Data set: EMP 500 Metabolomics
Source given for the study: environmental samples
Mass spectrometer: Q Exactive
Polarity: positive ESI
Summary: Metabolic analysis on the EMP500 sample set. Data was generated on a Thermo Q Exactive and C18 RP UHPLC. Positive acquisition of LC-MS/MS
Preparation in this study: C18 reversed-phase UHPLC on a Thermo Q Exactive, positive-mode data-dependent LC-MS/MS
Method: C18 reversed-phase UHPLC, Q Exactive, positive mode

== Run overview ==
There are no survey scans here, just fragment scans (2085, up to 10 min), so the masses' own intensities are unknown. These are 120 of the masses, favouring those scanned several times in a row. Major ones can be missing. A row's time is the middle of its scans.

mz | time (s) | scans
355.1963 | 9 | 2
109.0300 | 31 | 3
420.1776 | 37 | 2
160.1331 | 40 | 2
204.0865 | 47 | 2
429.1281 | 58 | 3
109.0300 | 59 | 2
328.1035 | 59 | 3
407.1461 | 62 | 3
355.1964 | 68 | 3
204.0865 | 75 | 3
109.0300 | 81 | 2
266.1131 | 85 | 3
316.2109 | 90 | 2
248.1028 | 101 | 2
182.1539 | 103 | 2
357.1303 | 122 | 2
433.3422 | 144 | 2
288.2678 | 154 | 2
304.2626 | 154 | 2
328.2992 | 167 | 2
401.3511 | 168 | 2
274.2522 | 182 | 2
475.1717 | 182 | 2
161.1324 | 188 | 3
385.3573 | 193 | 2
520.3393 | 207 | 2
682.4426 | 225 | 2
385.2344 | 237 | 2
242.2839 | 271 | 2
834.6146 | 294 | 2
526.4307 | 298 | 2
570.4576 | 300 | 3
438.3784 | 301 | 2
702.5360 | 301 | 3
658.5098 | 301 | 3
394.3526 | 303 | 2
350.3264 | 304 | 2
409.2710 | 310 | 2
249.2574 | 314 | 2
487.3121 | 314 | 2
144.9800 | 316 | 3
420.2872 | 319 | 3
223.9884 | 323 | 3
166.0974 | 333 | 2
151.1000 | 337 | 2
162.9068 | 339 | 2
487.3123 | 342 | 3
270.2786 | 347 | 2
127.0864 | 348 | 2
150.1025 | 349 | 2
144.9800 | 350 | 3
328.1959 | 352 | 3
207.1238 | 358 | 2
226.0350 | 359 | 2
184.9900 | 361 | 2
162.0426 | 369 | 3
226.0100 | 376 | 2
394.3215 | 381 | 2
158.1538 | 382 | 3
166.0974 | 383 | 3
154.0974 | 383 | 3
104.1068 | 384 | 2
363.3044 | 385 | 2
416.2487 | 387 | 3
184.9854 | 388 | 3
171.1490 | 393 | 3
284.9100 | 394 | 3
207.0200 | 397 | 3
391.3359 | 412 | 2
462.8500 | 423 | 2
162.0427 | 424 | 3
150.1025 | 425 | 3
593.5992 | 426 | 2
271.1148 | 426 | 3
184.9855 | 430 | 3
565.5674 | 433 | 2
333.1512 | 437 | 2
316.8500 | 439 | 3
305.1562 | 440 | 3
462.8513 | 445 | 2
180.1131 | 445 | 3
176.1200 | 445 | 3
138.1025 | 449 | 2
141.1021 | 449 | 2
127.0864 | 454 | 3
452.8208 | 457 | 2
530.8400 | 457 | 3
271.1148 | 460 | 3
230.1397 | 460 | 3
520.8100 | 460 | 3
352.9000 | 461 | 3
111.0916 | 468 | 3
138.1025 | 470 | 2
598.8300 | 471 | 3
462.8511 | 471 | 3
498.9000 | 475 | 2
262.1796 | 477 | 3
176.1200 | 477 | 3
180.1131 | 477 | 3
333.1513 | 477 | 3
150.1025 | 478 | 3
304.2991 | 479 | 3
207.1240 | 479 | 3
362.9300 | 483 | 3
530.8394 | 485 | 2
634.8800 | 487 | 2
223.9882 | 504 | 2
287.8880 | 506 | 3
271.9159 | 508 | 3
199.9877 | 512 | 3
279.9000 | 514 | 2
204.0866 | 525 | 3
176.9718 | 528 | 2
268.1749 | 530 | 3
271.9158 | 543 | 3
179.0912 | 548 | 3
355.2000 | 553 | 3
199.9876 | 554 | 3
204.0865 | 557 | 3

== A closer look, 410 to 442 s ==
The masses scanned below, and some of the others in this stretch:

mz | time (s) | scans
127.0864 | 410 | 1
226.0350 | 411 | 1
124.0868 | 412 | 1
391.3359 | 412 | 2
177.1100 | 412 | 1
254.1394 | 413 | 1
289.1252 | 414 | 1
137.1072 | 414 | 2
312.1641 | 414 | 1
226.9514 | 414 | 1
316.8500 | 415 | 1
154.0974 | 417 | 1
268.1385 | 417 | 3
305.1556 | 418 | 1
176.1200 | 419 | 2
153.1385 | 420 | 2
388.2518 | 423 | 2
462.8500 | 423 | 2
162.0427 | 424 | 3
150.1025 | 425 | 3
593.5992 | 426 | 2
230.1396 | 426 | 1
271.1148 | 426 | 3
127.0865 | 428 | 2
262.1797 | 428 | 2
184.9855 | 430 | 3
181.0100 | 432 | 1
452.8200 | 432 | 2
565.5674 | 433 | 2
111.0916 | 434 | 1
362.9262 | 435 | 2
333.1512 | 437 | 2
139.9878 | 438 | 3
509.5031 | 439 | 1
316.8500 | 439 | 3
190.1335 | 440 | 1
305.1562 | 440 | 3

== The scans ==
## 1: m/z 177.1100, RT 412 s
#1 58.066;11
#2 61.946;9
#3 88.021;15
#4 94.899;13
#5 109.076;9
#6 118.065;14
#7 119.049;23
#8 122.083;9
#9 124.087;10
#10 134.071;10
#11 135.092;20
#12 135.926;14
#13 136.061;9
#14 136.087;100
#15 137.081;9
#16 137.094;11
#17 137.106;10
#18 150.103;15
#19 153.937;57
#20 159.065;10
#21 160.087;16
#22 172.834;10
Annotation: Low-mass fragments fit 124.087 C6H10N3+, 109.076 C6H9N2+, 58.066 C3H8N+.

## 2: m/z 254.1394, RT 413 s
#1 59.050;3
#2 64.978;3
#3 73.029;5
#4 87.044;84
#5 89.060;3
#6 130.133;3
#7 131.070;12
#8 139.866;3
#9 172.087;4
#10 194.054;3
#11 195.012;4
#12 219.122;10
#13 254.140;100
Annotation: Formula candidates: C13H20NO4+ 0.14. Low-mass fragments fit 172.087 C10H10N3+, 87.044 C4H7O2+, 73.029 C3H5O2+.

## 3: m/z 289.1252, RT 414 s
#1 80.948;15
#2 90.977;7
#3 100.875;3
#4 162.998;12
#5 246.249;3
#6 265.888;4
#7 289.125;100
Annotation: Composition C11H22NaO7+; not identified further. This ion alone may not settle the call.

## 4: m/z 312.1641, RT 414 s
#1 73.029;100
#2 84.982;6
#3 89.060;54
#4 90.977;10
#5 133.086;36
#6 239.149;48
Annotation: Likely formula C12H22O8 ([M+NH4]+, ion C12H26NO8+). Likely class: Carboxylic acids and derivatives.
Candidates for C12H22O8 [M+NH4]+, with the chance of each: O=COCCOCCOCCOCCOCCOC=O (in silico): 0.18; none of these: 0.82
Annotated peaks: 73.029 = C3H5O2+; 89.060 = C4H9O2+; 133.086 = C6H13O3+; 239.149 = C10H23O6+

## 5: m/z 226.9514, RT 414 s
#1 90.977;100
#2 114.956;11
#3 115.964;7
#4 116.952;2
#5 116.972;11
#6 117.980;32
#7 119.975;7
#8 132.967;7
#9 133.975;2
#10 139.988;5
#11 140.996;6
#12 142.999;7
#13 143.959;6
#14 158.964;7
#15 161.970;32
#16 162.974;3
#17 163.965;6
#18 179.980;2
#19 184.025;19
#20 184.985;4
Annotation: Reads as salt cluster ion.

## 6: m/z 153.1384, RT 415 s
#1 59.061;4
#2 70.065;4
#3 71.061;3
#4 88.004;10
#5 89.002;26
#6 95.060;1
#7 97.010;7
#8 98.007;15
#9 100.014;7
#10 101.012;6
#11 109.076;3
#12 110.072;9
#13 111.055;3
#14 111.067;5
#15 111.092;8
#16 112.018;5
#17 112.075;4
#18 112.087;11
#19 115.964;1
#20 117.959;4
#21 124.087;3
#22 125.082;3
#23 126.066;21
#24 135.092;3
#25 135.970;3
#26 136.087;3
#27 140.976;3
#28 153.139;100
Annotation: Ion formula probably C9H17N2+. A better scan would help confirm this.

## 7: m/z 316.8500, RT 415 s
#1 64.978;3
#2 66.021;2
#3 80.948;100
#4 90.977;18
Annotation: Reads as inorganic or metal-containing ion. A better scan would help confirm this.

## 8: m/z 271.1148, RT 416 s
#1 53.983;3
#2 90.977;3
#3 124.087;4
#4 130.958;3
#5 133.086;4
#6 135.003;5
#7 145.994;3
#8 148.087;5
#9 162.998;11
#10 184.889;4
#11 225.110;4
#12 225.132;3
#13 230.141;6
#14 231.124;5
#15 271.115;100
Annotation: Reads as inorganic or metal-containing ion. A better scan would help confirm this.

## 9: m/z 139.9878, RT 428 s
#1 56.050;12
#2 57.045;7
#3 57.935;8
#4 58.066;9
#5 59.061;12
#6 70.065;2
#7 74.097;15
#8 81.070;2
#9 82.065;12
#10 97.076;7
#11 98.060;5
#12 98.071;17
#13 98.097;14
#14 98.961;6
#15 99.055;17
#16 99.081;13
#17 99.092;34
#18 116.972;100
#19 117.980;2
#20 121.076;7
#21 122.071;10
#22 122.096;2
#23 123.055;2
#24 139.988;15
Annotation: Likely nickel adduct ion: NiC4H6N2+.

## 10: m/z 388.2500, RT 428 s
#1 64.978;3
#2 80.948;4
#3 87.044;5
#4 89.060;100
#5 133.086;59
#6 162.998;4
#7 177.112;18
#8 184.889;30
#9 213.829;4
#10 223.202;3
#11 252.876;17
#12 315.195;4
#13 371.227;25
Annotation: Formula candidates: C20H38NO4S+ 0.27. Low-mass fragments fit 133.086 C6H13O3+, 89.060 C4H9O2+, 87.044 C4H7O2+. Possible markers: 133.086 (polyethylene glycol unit), 89.060 (polyethylene glycol unit).

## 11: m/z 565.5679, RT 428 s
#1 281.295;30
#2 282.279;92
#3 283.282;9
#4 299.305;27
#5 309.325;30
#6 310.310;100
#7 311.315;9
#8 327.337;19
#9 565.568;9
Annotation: [M+H]+ of C36H72N2O2; probably N-[2-(hexadecanoylamino)ethyl]octadecanamide, CCCCCCCCCCCCCCCCCC(=O)NCCNC(=O)CCCCCCCCCCCCCCC or a near isomer. Likely class: Fatty Acyls.
Annotated peaks: 281.295 = C18H37N2+; 282.279 = C18H36NO+; 299.305 = C18H39N2O+; 309.325 = C20H41N2+; 310.310 = C20H40NO+; 327.337 = C20H43N2O+; 565.568 = C36H73N2O2+ precursor

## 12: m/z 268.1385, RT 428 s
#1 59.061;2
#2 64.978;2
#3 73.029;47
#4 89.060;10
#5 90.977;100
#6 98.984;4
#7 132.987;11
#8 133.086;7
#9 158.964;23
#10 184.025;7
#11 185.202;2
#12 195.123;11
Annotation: Composition C10H22NO7+; not identified further. A better scan would help confirm this. Much of the strong signal is not assigned to this ion.

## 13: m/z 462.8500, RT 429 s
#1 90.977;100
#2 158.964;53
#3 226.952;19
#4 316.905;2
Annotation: Likely salt cluster ion: C4H8O10Cl2Na6K+.

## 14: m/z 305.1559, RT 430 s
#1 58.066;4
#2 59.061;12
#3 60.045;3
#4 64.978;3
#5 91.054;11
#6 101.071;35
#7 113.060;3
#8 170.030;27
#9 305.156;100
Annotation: Composition C12H26NaO7+; not identified further. This ion alone may not settle the call.

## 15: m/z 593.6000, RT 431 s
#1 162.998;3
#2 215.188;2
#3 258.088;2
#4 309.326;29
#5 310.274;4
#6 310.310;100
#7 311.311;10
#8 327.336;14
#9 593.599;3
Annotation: [M+H]+ of C38H76N2O2; probably CCCCCCCCCCCCCCCCCC(=O)NCCNC(=O)CCCCCCCCCCCCCCCCC or a near isomer.
Annotated peaks: 309.326 = C20H41N2+; 310.274 = C19H36NO2+; 310.310 = C20H40NO+; 327.336 = C20H43N2O+; 593.599 = C38H77N2O2+ precursor

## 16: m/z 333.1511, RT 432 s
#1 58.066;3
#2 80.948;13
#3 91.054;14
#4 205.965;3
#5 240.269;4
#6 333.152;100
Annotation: Composition C13H26NaO8+; not identified further. This ion alone may not settle the call.

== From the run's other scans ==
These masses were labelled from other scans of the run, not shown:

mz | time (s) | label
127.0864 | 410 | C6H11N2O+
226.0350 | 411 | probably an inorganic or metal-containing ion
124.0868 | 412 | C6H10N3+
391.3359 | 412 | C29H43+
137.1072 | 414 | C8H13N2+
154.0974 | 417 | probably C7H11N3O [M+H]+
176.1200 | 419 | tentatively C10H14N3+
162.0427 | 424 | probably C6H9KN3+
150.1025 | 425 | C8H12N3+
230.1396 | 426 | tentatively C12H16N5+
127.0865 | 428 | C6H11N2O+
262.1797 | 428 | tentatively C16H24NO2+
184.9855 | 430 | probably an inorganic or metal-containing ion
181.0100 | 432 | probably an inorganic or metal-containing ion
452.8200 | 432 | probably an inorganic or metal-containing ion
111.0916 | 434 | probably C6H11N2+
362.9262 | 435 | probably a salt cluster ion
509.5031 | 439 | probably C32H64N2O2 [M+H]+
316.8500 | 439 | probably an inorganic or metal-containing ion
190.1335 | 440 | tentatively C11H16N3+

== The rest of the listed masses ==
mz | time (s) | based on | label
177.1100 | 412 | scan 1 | unlabelled
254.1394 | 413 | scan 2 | unlabelled
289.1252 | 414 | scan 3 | probably C11H22NaO7+
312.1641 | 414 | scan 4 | probably C12H22O8 [M+NH4]+
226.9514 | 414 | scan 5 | probably a salt cluster ion
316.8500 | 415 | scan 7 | probably an inorganic or metal-containing ion
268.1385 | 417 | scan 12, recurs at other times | probably C10H22NO7+ (the spectrum may be mixed) (perhaps background, or a peak's tail)
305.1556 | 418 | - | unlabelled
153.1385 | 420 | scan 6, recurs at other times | tentatively C9H17N2+ (perhaps background, or a peak's tail)
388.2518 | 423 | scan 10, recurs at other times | unlabelled (perhaps background, or a peak's tail)
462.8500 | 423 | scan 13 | probably a salt cluster ion
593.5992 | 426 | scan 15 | likely CCCCCCCCCCCCCCCCCC(=O)NCCNC(=O)CCCCCCCCCCCCCCCCC or an isomer, C38H76N2O2 [M+H]+, usually a lab contaminant
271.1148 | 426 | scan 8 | probably an inorganic or metal-containing ion
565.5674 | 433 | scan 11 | likely N-[2-(hexadecanoylamino)ethyl]octadecanamide or an isomer, C36H72N2O2 [M+H]+, usually a lab contaminant
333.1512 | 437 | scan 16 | probably C13H26NaO8+
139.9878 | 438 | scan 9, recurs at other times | probably a nickel adduct ion (perhaps background, or a peak's tail)
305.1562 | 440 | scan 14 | probably C12H26NaO7+